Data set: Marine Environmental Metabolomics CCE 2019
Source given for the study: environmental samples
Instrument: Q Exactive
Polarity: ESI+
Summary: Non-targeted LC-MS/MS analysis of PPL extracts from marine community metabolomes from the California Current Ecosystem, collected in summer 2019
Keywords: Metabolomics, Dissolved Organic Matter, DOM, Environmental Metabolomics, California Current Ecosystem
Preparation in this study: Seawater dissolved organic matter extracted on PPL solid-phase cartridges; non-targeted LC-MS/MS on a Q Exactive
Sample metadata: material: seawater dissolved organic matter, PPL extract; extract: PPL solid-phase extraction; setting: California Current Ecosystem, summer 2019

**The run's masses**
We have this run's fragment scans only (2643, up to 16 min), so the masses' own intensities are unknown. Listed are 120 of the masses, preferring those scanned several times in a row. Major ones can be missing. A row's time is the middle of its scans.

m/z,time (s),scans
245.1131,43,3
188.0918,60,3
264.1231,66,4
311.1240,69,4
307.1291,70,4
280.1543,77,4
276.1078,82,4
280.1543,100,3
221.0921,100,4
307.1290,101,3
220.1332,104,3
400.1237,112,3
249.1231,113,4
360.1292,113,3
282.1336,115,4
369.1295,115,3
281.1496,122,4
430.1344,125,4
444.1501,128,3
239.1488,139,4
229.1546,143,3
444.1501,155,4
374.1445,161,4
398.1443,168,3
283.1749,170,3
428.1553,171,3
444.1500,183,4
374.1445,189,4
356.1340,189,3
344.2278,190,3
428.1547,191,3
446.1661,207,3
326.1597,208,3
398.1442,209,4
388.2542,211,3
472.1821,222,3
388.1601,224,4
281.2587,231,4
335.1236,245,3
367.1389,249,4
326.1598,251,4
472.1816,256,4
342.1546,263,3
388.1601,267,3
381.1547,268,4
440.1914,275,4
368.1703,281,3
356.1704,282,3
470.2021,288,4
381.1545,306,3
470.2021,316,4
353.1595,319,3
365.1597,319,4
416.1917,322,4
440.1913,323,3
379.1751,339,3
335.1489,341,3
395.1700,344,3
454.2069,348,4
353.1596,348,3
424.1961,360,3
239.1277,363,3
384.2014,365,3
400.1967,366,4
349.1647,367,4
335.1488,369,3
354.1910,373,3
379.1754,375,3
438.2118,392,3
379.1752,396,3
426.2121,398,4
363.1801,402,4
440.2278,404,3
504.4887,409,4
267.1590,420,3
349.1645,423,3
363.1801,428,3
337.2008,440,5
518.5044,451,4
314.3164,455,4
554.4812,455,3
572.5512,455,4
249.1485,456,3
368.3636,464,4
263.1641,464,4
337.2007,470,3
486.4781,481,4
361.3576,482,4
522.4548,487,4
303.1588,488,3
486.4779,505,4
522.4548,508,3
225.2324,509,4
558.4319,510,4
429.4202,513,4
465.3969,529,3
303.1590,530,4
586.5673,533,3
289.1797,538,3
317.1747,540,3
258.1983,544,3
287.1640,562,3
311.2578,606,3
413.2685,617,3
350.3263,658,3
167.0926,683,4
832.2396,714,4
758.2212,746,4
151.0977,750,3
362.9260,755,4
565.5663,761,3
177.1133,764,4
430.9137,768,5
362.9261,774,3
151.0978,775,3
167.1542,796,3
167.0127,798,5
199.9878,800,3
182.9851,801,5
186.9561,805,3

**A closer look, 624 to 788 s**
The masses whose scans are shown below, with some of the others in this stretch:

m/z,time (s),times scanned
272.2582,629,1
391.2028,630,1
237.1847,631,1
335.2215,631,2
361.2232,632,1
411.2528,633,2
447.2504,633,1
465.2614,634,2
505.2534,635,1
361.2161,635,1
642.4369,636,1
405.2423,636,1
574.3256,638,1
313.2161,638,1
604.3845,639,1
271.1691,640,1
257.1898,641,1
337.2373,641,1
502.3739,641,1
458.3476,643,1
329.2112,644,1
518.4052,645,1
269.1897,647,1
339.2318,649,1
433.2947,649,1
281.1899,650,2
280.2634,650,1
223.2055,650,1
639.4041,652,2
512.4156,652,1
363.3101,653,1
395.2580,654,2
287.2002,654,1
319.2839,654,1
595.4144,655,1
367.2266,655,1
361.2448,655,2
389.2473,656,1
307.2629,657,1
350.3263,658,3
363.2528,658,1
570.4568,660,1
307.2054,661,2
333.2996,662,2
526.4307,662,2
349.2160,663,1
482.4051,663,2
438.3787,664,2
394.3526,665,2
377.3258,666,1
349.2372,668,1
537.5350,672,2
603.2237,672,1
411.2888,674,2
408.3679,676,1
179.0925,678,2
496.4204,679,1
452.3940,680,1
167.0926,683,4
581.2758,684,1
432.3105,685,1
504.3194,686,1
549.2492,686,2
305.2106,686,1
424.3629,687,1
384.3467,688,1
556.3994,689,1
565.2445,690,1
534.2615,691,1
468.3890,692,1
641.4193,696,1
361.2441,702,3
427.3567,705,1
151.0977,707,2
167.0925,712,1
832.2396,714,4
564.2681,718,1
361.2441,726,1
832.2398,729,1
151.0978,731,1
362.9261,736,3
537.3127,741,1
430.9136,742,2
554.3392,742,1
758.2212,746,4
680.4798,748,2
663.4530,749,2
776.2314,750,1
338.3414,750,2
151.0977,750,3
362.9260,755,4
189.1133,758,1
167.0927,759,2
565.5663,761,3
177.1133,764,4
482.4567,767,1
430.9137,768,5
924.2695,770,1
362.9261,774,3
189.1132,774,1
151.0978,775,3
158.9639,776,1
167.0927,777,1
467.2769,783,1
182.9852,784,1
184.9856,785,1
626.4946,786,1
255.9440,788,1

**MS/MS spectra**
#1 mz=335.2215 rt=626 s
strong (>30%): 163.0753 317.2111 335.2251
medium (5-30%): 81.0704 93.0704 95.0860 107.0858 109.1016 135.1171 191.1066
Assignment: Likely formula C20H30O4 ([M+H]+, ion C20H31O4+). (p = 0.93).
Peak formulas, by exact mass: 335.2251: C20H31O4+ (precursor) | 317.2111: C20H29O3+ (loss of H2O) | 191.1066: C12H15O2+ | 163.0753: C10H11O2+ | 135.1171: C10H15+ | 109.1016: C8H13+ | 107.0858: C8H11+ | 95.0860: C7H11+ | 93.0704: C7H9+ | 81.0704: C6H9+

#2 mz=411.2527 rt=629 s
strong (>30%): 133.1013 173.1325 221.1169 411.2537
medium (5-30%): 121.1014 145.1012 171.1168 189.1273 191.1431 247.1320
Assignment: The ion is C26H35O4+. (p = 0.94).
Peak formulas, by exact mass: 411.2537: C26H35O4+ (precursor) | 191.1431: C13H19O+ | 189.1273: C13H17O+ | 173.1325: C13H17+ | 171.1168: C13H15+

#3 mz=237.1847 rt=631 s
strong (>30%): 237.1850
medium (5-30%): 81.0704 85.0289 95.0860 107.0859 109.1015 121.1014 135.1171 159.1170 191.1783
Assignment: The ion is C15H25O2+. Possibly formed in the source. (p = 1.00).
Peak formulas, by exact mass: 237.1850: C15H25O2+ (precursor) | 159.1170: C12H15+ | 135.1171: C10H15+ | 109.1015: C8H13+ | 107.0859: C8H11+ | 95.0860: C7H11+ | 85.0289: C4H5O2+ | 81.0704: C6H9+

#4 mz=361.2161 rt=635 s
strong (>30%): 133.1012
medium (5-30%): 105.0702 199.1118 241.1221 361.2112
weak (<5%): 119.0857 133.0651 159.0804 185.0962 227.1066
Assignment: The ion is C25H29O2+. This ion alone may not settle the call. (p = 0.92).
Peak formulas, by exact mass: 241.1221: C16H17O2+ | 227.1066: C15H15O2+ | 199.1118: C14H15O+ | 185.0962: C13H13O+ | 159.0804: C11H11O+ | 133.0651: C9H9O+ | 119.0857: C9H11+ | 105.0702: C8H9+

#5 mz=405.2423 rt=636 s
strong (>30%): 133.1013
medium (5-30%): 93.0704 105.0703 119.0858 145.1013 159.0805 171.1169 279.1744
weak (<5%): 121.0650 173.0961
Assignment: The ion is best explained as C27H33O3+.
Peak formulas, by exact mass: 279.1744: C20H23O+ | 173.0961: C12H13O+ | 171.1169: C13H15+ | 159.0805: C11H11O+ | 121.0650: C8H9O+ | 119.0858: C9H11+ | 105.0703: C8H9+ | 93.0704: C7H9+

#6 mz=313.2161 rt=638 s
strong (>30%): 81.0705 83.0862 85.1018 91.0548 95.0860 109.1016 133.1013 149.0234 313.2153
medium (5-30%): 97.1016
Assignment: The ion is C21H29O2+. (p = 1.00).
Peak formulas, by exact mass: 313.2153: C21H29O2+ (precursor) | 109.1016: C8H13+ | 97.1016: C7H13+ | 95.0860: C7H11+ | 91.0548: C7H7+ | 85.1018: C6H13+ | 83.0862: C6H11+ | 81.0705: C6H9+

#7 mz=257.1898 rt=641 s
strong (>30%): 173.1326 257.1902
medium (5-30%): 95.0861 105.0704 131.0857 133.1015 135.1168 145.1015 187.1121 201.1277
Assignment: The ion is C18H25O+. (p = 1.00).
Peak formulas, by exact mass: 257.1902: C18H25O+ (precursor) | 201.1277: C14H17O+ (loss of C4H8) | 187.1121: C13H15O+ (loss of C5H10) | 173.1326: C13H17+ (loss of C5H8O) | 135.1168: C10H15+ | 131.0857: C10H11+ | 105.0704: C8H9+ | 95.0861: C7H11+

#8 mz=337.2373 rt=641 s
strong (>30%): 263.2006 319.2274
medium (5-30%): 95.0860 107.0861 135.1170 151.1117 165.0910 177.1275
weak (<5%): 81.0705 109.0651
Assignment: The ion is C20H33O4+. (p = 1.00).
Peak formulas, by exact mass: 319.2274: C20H31O3+ (loss of H2O) | 263.2006: C17H27O2+ (loss of C3H6O2) | 177.1275: C12H17O+ | 165.0910: C10H13O2+ | 151.1117: C10H15O+ | 135.1170: C10H15+ | 109.0651: C7H9O+ | 107.0861: C8H11+ | 95.0860: C7H11+ | 81.0705: C6H9+

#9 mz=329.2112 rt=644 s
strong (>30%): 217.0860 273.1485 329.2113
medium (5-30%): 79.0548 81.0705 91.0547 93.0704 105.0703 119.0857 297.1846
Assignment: Likely formula C21H28O3 ([M+H]+, ion C21H29O3+). (p = 0.89).
Peak formulas, by exact mass: 329.2113: C21H29O3+ (precursor) | 273.1485: C17H21O3+ (loss of C4H8) | 217.0860: C13H13O3+ | 119.0857: C9H11+ | 105.0703: C8H9+ | 93.0704: C7H9+ | 91.0547: C7H7+ | 81.0705: C6H9+ | 79.0548: C6H7+

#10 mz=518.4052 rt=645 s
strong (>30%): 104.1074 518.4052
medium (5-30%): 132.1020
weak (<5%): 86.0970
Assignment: The ion is C28H56NO7+. (p = 0.98).
Peak formulas, by exact mass: 518.4052: C28H56NO7+ (precursor) | 132.1020: C6H14NO2+ | 104.1074: C5H14NO+

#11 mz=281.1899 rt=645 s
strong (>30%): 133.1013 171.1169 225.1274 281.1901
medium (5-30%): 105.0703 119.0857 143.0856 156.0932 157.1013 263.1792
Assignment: The ion is C20H25O+. (p = 1.00).
Peak formulas, by exact mass: 281.1901: C20H25O+ (precursor) | 225.1274: C16H17O+ (loss of C4H8) | 171.1169: C13H15+ | 157.1013: C12H13+ | 156.0932: C12H12+• | 143.0856: C11H11+ | 119.0857: C9H11+ | 105.0703: C8H9+

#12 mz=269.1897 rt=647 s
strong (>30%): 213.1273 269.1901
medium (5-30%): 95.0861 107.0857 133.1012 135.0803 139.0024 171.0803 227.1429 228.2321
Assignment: The ion is C19H25O+. (p = 1.00).
Peak formulas, by exact mass: 269.1901: C19H25O+ (precursor) | 227.1429: C16H19O+ (loss of C3H6) | 213.1273: C15H17O+ (loss of C4H8) | 171.0803: C12H11O+ (loss of C7H14) | 135.0803: C9H11O+ | 107.0857: C8H11+ | 95.0861: C7H11+

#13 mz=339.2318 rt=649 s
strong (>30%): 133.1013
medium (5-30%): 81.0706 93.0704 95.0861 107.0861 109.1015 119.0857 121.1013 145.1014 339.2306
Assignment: Ion formula probably C23H31O2+. This ion alone may not settle the call. (p = 0.69).
Peak formulas, by exact mass: 339.2306: C23H31O2+ (precursor) | 119.0857: C9H11+ | 109.1015: C8H13+ | 107.0861: C8H11+ | 95.0861: C7H11+ | 93.0704: C7H9+ | 81.0706: C6H9+

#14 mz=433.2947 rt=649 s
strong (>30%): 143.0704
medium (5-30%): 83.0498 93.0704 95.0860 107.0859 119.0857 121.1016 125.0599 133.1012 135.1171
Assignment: The ion is C26H41O5+. (p = 1.00).
Peak formulas, by exact mass: 143.0704: C7H11O3+ | 135.1171: C10H15+ | 125.0599: C7H9O2+ | 119.0857: C9H11+ | 107.0859: C8H11+ | 95.0860: C7H11+ | 93.0704: C7H9+ | 83.0498: C5H7O+

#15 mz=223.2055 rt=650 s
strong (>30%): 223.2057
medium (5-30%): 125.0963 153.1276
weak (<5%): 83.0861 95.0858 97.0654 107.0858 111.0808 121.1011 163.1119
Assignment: The ion is C15H27O+. (p = 1.00).
Peak formulas, by exact mass: 223.2057: C15H27O+ (precursor) | 153.1276: C10H17O+ (loss of C5H10) | 125.0963: C8H13O+ (loss of C7H14) | 111.0808: C7H11O+ | 107.0858: C8H11+ | 97.0654: C6H9O+ | 95.0858: C7H11+ | 83.0861: C6H11+

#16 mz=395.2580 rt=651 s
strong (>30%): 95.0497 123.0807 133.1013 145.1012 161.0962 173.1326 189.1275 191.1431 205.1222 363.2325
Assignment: Ion formula probably C26H35O3+. (p = 0.82).
Peak formulas, by exact mass: 363.2325: C25H31O2+ (loss of CH4O) | 205.1222: C13H17O2+ | 191.1431: C13H19O+ | 189.1275: C13H17O+ | 173.1326: C13H17+ | 161.0962: C11H13O+ | 123.0807: C8H11O+ | 95.0497: C6H7O+

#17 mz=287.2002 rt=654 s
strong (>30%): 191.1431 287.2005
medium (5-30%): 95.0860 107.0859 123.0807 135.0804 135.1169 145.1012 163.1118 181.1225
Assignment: The ion is C19H27O2+. (p = 1.00).
Peak formulas, by exact mass: 287.2005: C19H27O2+ (precursor) | 191.1431: C13H19O+ (loss of C6H8O) | 181.1225: C11H17O2+ | 163.1118: C11H15O+ | 135.1169: C10H15+ | 135.0804: C9H11O+ | 123.0807: C8H11O+ | 107.0859: C8H11+ | 95.0860: C7H11+

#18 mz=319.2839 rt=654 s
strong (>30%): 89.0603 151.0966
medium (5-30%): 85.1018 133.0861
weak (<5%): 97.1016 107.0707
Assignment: [M+H]+ of Triethylene Glycol Monododecyl Ether (C18H38O4); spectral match. CCCCCCCCCCCCOCCOCCOCCO Chain isomers are possible.
Peak formulas, by exact mass: 151.0966: C6H15O4+ | 107.0707: C4H11O3+ | 97.1016: C7H13+ | 85.1018: C6H13+

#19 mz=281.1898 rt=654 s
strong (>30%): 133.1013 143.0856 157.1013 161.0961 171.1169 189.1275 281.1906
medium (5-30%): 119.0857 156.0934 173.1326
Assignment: The ion is C20H25O+. (p = 1.00).
Peak formulas, by exact mass: 281.1906: C20H25O+ (precursor) | 189.1275: C13H17O+ (loss of C7H8) | 173.1326: C13H17+ | 171.1169: C13H15+ | 161.0961: C11H13O+ | 157.1013: C12H13+ | 156.0934: C12H12+• | 143.0856: C11H11+ | 119.0857: C9H11+

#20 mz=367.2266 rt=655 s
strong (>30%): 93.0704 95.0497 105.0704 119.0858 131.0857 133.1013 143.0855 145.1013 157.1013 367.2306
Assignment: The ion is C24H31O3+. (p = 1.00).
Peak formulas, by exact mass: 367.2306: C24H31O3+ (precursor) | 157.1013: C12H13+ | 143.0855: C11H11+ | 131.0857: C10H11+ | 119.0858: C9H11+ | 105.0704: C8H9+ | 95.0497: C6H7O+ | 93.0704: C7H9+

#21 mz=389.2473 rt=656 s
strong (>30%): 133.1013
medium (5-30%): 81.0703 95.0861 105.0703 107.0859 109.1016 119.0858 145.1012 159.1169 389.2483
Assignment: Precursor ion composition C27H33O2+; no structure assigned.
Peak formulas, by exact mass: 389.2483: C27H33O2+ (precursor) | 159.1169: C12H15+ | 119.0858: C9H11+ | 109.1016: C8H13+ | 107.0859: C8H11+ | 105.0703: C8H9+ | 95.0861: C7H11+ | 81.0703: C6H9+

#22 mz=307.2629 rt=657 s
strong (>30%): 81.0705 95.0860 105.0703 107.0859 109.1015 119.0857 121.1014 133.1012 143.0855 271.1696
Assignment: The ion is C20H35O2+. (p = 1.00).
Peak formulas, by exact mass: 143.0855: C11H11+ | 119.0857: C9H11+ | 109.1015: C8H13+ | 107.0859: C8H11+ | 105.0703: C8H9+ | 95.0860: C7H11+ | 81.0705: C6H9+

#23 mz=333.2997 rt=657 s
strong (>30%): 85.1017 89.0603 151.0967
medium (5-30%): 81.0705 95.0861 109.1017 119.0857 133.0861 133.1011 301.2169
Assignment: Likely formula C19H40O4 ([M+H]+, ion C19H41O4+). (p = 0.95). Class: Organooxygen compounds.
Peak formulas, by exact mass: 151.0967: C6H15O4+ | 119.0857: C9H11+ | 109.1017: C8H13+ | 95.0861: C7H11+ | 85.1017: C6H13+ | 81.0705: C6H9+
Ranked candidates for C19H40O4 [M+H]+: 0.51 2-[2-(2-tridecoxyethoxy)ethoxy]ethanol, CCCCCCCCCCCCCOCCOCCOCCO | 0.49 something else

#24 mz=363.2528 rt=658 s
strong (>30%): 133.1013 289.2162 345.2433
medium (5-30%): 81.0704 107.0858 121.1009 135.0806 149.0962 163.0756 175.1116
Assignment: The ion is C22H35O4+. (p = 0.99).
Peak formulas, by exact mass: 345.2433: C22H33O3+ (loss of H2O) | 289.2162: C19H29O2+ (loss of C3H6O2) | 175.1116: C12H15O+ | 163.0756: C10H11O2+ | 149.0962: C10H13O+ | 135.0806: C9H11O+ | 107.0858: C8H11+ | 81.0704: C6H9+

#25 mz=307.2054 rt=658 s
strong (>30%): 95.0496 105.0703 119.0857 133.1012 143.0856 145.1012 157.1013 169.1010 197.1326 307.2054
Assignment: Ion formula probably C22H27O+. (p = 0.81).
Peak formulas, by exact mass: 307.2054: C22H27O+ (precursor) | 197.1326: C15H17+ | 169.1010: C13H13+ | 157.1013: C12H13+ | 143.0856: C11H11+ | 119.0857: C9H11+ | 105.0703: C8H9+ | 95.0496: C6H7O+

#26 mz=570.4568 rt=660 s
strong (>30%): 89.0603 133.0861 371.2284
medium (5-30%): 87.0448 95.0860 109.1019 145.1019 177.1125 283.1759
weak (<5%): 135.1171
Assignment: Likely formula C29H60O9 ([M+NH4]+, ion C29H64NO9+). (p = 0.93). Class: Organooxygen compounds.
Peak formulas, by exact mass: 371.2284: C16H35O9+ | 283.1759: C12H27O7+ | 177.1125: C8H17O4+ | 135.1171: C10H15+ | 109.1019: C8H13+ | 95.0860: C7H11+ | 89.0603: C4H9O2+ | 87.0448: C4H7O2+
Ranked candidates for C29H60O9 [M+NH4]+: 0.26 CCCCCCCCCCCC(C)OCCOCCOCCOCCOCCOCCOCCOCCO | 0.14 CCCCCCCCCCCCCOCCOCCOCCOCCOCCOCCOCCOCCO | 0.04 CCCCCCCCCCC(CC)OCCOCCOCCOCCOCCOCCOCCOCCO (in silico) | 0.03 CCCCCCC(CCCCCC)OCCOCCOCCOCCOCCOCCOCCOCCO (in silico) | 0.53 something else

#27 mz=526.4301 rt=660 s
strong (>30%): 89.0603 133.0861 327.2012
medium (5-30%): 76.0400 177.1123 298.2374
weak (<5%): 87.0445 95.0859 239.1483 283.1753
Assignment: Likely formula C27H56O8 ([M+NH4]+, ion C27H60NO8+). (p = 0.96). Class: Organooxygen compounds.
Ranked candidates for C27H56O8 [M+NH4]+: 0.19 CCCCCCCCCCCCCOCCOCCOCCOCCOCCOCCOCCO | 0.10 CCCCCCCCCCCC(C)OCCOCCOCCOCCOCCOCCOCCO (in silico) | 0.71 something else

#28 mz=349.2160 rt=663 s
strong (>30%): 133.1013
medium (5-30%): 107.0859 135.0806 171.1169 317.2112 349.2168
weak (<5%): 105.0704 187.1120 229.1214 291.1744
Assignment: The ion is C24H29O2+. This ion alone may not settle the call. (p = 0.90).
Peak formulas, by exact mass: 349.2168: C24H29O2+ (precursor) | 291.1744: C21H23O+ (loss of C3H6O) | 187.1120: C13H15O+ | 171.1169: C13H15+ | 135.0806: C9H11O+ | 107.0859: C8H11+ | 105.0704: C8H9+

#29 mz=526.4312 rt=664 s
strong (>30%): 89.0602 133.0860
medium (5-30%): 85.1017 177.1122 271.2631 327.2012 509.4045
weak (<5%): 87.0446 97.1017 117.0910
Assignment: Likely formula C27H56O8 ([M+NH4]+, ion C27H60NO8+). (p = 0.96). Class: Organooxygen compounds.
Peak formulas, by exact mass: 271.2631: C17H35O2+ | 117.0910: C6H13O2+ | 97.1017: C7H13+ | 85.1017: C6H13+
Ranked candidates for C27H56O8 [M+NH4]+: 0.19 CCCCCCCCCCCCCOCCOCCOCCOCCOCCOCCOCCO | 0.10 CCCCCCCCCCCC(C)OCCOCCOCCOCCOCCOCCOCCO (in silico) | 0.71 something else

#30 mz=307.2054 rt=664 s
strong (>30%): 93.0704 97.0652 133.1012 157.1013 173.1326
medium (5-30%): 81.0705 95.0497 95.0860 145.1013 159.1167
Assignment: The ion is C22H27O+. (p = 0.99).
Peak formulas, by exact mass: 173.1326: C13H17+ | 159.1167: C12H15+ | 157.1013: C12H13+ | 97.0652: C6H9O+ | 95.0860: C7H11+ | 95.0497: C6H7O+ | 93.0704: C7H9+ | 81.0705: C6H9+

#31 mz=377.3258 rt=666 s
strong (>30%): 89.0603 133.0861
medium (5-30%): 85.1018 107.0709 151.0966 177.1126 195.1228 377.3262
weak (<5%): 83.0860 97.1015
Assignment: Likely formula C21H44O5 ([M+H]+, ion C21H45O5+). (p = 0.97). Class: Organooxygen compounds.
Peak formulas, by exact mass: 377.3262: C21H45O5+ (precursor) | 195.1228: C8H19O5+ | 151.0966: C6H15O4+ | 107.0709: C4H11O3+ | 85.1018: C6H13+
Ranked candidates for C21H44O5 [M+H]+: 0.43 2-[2-[2-(2-tridecoxyethoxy)ethoxy]ethoxy]ethanol, CCCCCCCCCCCCCOCCOCCOCCOCCO | 0.05 2-[2-[2-[2-(11-methyldodecoxy)ethoxy]ethoxy]ethoxy]ethanol, CC(C)CCCCCCCCCCOCCOCCOCCOCCO | 0.52 something else

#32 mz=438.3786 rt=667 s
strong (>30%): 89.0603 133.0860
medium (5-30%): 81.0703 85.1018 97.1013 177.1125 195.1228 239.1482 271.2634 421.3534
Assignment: Likely formula C23H48O6 ([M+NH4]+, ion C23H52NO6+). (p = 0.96). Class: Organooxygen compounds.
Peak formulas, by exact mass: 421.3534: C23H49O6+ (loss of NH3) | 195.1228: C8H19O5+ | 97.1013: C7H13+ | 85.1018: C6H13+ | 81.0703: C6H9+

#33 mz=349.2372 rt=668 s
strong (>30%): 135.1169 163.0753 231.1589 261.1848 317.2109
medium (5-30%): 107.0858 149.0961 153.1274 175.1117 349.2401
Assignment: Likely formula C21H32O4 ([M+H]+, ion C21H33O4+). (p = 0.90).
Peak formulas, by exact mass: 349.2401: C21H33O4+ (precursor) | 261.1848: C17H25O2+ (loss of C4H8O2) | 231.1589: C12H23O4+ | 175.1117: C12H15O+ | 163.0753: C10H11O2+ | 153.1274: C10H17O+ | 149.0961: C10H13O+ | 135.1169: C10H15+ | 107.0858: C8H11+

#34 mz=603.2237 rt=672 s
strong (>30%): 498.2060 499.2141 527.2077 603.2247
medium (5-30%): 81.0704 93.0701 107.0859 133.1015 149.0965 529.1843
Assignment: Fragments with one fitting formula: 149.0965 C10H13O+, 107.0859 C8H11+, 93.0701 C7H9+, 81.0704 C6H9+. Formula: undetermined. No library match.

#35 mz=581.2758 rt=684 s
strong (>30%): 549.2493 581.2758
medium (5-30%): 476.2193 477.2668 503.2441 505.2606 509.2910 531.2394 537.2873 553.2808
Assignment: Likely formula C34H36N4O5 ([M+H]+, ion C34H37N4O5+).

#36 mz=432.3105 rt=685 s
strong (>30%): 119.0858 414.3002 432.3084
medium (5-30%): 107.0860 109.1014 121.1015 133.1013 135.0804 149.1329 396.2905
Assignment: Likely formula C26H41NO4 ([M+H]+, ion C26H42NO4+). (p = 0.71).
Peak formulas, by exact mass: 432.3084: C26H42NO4+ (precursor) | 396.2905: C26H38NO2+ (loss of 2 H2O) | 149.1329: C11H17+ | 135.0804: C9H11O+ | 119.0858: C9H11+ | 109.1014: C8H13+ | 107.0860: C8H11+

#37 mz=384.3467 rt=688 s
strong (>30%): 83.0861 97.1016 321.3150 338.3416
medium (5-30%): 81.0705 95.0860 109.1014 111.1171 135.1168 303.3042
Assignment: Likely formula C23H45NO3 ([M+H]+, ion C23H46NO3+). (p = 0.98).
Peak formulas, by exact mass: 135.1168: C10H15+ | 111.1171: C8H15+ | 109.1014: C8H13+ | 97.1016: C7H13+ | 95.0860: C7H11+ | 83.0861: C6H11+ | 81.0705: C6H9+
Ranked candidates for C23H45NO3 [M+H]+: 0.14 23-amino-23-oxotricosanoic acid, NC(=O)CCCCCCCCCCCCCCCCCCCCCC(=O)O | 0.86 something else

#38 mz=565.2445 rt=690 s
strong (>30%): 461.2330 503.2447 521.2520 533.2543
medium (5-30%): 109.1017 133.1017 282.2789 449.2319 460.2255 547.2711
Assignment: Fragments with one fitting formula: 109.1017 C8H13+. Formula: undetermined. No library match.

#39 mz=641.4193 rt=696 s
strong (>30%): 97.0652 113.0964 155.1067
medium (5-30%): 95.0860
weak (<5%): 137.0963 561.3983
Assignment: [M+H]+ of C42H56O5; best candidate, uncertain: Crassostreaxanthin A acetate, CC(=O)CC1CC(C)C(C)(CC(=O)C(C)=CC=CC(C)=CC=CC=C(C)C=CC=C(C)C#CC2=C(C)CC(OC(C)=O)CC2(C)C)O1. (p = 0.66).
Peak formulas, by exact mass: 155.1067: C9H15O2+ | 137.0963: C9H13O+ | 113.0964: C7H13O+ | 97.0652: C6H9O+ | 95.0860: C7H11+
Ranked candidates for C42H56O5 [M+H]+: 0.66 Crassostreaxanthin A acetate, CC(=O)CC1CC(C)C(C)(CC(=O)C(C)=CC=CC(C)=CC=CC=C(C)C=CC=C(C)C#CC2=C(C)CC(OC(C)=O)CC2(C)C)O1 | 0.34 something else

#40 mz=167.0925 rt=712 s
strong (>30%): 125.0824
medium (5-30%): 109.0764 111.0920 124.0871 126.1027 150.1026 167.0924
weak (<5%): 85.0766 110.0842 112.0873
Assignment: Likely formula C7H10N4O ([M+H]+, ion C7H11N4O+). (p = 0.90). Class: Organonitrogen compounds.
Peak formulas, by exact mass: 167.0924: C7H11N4O+ (precursor) | 125.0824: C5H9N4+ (loss of C2H2O) | 124.0871: C6H10N3+ (loss of HNCO) | 111.0920: C6H11N2+ (loss of CN2O) | 109.0764: C6H9N2+ (loss of CH2N2O)
Ranked candidates for C7H10N4O [M+H]+: 0.09 CC(=O)Nc1nc(C)nc(C)n1 (in silico) | 0.05 CC(=O)Nc1nnc(C)c(C)n1 (in silico) | 0.04 N-(4-amino-2-methylpyrimidin-5-yl)acetamide, CC(=O)Nc1cnc(C)nc1N | 0.82 something else

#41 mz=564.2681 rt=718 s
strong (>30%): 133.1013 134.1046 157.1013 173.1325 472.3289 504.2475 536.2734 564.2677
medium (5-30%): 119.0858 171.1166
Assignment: Ion formula probably C34H35N4O4+. What was isolated is the M+1 isotope of that ion. (p = 0.73)

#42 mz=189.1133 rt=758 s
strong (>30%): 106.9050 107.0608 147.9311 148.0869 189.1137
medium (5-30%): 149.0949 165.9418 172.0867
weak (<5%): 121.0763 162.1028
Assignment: The ion is C10H13N4+.

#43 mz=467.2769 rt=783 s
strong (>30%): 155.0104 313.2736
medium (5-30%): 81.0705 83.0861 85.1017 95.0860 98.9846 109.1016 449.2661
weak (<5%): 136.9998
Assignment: Ion formula probably C22H44O8P+.

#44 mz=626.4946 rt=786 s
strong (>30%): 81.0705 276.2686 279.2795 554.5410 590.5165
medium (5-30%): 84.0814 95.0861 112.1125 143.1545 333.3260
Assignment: Fragments with one fitting formula: 143.1545 C8H19N2+, 112.1125 C7H14N+, 95.0861 C7H11+, 84.0814 C5H10N+, 81.0705 C6H9+. Possible markers: 84.0814 (lysine or pipecolate immonium). Formula: undetermined. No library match.

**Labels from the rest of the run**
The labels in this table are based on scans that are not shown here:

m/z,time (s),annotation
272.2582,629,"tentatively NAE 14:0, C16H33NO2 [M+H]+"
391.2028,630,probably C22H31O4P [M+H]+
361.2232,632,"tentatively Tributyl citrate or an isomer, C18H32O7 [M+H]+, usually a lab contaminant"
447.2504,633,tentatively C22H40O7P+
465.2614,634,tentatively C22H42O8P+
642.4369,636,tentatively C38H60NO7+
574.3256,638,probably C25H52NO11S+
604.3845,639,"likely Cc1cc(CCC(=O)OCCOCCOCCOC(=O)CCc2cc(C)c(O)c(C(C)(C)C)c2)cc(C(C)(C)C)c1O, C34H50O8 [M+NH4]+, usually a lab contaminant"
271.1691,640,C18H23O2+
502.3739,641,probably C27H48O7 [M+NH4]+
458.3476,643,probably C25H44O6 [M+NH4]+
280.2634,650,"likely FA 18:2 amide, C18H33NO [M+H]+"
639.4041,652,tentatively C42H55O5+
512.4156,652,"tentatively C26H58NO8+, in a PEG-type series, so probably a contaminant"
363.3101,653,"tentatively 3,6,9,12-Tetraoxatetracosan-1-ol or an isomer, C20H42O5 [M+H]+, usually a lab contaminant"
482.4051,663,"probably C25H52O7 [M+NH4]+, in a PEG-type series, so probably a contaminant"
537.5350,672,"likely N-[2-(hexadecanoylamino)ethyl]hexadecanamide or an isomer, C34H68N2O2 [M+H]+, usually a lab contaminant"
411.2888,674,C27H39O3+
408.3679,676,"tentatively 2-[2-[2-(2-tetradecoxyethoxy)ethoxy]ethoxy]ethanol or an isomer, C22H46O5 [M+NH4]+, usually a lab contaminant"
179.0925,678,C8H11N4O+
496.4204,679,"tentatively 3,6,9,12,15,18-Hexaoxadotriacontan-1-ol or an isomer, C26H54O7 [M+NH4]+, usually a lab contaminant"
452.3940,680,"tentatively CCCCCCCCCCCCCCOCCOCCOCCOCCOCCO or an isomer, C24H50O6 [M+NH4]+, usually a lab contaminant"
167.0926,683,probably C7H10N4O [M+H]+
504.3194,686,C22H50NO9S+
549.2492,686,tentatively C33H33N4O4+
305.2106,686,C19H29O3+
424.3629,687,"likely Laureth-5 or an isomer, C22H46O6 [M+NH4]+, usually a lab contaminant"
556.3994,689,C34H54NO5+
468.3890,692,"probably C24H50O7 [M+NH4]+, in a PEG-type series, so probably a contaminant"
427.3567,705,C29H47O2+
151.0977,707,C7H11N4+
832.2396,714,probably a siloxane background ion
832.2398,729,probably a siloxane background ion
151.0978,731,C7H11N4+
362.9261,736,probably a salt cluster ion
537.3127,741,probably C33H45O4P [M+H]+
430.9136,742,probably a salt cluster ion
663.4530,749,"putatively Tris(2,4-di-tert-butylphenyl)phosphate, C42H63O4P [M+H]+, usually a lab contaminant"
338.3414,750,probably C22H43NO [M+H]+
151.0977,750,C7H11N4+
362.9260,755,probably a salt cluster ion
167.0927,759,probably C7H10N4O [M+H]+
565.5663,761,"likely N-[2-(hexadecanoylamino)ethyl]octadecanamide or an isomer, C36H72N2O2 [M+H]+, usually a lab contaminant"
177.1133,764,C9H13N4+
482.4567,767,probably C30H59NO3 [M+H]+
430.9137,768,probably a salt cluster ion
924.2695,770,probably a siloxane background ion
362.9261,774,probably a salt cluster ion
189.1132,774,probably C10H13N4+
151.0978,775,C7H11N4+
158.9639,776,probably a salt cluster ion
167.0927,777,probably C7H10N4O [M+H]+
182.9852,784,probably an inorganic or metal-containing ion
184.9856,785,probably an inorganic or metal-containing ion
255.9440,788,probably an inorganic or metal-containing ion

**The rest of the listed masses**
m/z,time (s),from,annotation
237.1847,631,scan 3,C15H25O2+
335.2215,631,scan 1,probably C20H30O4 [M+H]+
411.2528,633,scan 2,C26H35O4+
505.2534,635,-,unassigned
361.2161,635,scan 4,probably C25H29O2+
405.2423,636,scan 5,C27H33O3+
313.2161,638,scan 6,C21H29O2+
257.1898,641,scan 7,C18H25O+
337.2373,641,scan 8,C20H33O4+
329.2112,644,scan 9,probably C21H28O3 [M+H]+
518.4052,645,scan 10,C28H56NO7+
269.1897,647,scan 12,C19H25O+
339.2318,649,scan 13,tentatively C23H31O2+
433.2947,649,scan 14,C26H41O5+
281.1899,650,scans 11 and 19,C20H25O+
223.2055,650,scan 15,C15H27O+
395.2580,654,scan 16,tentatively C26H35O3+
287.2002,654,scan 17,C19H27O2+
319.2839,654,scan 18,"putatively Triethylene Glycol Monododecyl Ether or an isomer, C18H38O4 [M+H]+, usually a lab contaminant"
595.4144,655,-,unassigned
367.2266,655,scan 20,C24H31O3+
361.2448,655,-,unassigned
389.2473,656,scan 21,C27H33O2+
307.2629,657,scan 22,C20H35O2+
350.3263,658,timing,probably [M+NH4]+ of the molecule that gives 333.2996 (C19H40O4)
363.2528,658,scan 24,C22H35O4+
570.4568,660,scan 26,"probably C29H60O9 [M+NH4]+, in a PEG-type series, so probably a contaminant"
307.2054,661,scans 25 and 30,tentatively C22H27O+
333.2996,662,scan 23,probably C19H40O4 [M+H]+
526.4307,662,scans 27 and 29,"probably C27H56O8 [M+NH4]+, in a PEG-type series, so probably a contaminant"
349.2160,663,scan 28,probably C24H29O2+
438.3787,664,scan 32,"probably C23H48O6 [M+NH4]+, in a PEG-type series, so probably a contaminant"
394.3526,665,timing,probably [M+NH4]+ of the molecule that gives 377.3258 (C21H44O5)
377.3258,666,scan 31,probably C21H44O5 [M+H]+
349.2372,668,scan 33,probably C21H32O4 [M+H]+
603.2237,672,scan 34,unassigned
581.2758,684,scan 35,probably C34H36N4O5 [M+H]+
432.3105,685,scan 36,probably C26H41NO4 [M+H]+
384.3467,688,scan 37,probably C23H45NO3 [M+H]+
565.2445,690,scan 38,unassigned
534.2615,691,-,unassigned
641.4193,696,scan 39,"tentatively Crassostreaxanthin A acetate, C42H56O5 [M+H]+"
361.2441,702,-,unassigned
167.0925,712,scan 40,probably C7H10N4O [M+H]+
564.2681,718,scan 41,perhaps an isotope peak of C34H35N4O4+
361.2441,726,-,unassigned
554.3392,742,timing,probably [M+NH4]+ of the molecule that gives 537.3127 (C33H45O4P)
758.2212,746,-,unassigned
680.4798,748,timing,"probably [M+NH4]+ of the molecule that gives 663.4530 (putatively Tris(2,4-di-tert-butylphenyl)phosphate), usually a lab contaminant"
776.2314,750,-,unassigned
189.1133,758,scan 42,probably C10H13N4+
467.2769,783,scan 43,tentatively C22H44O8P+
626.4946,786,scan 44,unassigned

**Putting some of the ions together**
- At 662 s, 2 masses probably come from one molecule, C19H40O4: 333.2996 [M+H]+ and 350.3263 [M+NH4]+.
- At 666 s, 2 masses probably come from one molecule, C21H44O5: 377.3258 [M+H]+ and 394.3526 [M+NH4]+.
- At 741 s, 2 masses probably come from one molecule, C33H45O4P: 537.3127 [M+H]+ and 554.3392 [M+NH4]+.
- At 749 s, 2 masses probably come from one molecule, putatively Tris(2,4-di-tert-butylphenyl)phosphate (C42H63O4P), usually a lab contaminant: 663.4530 [M+H]+ and 680.4798 [M+NH4]+.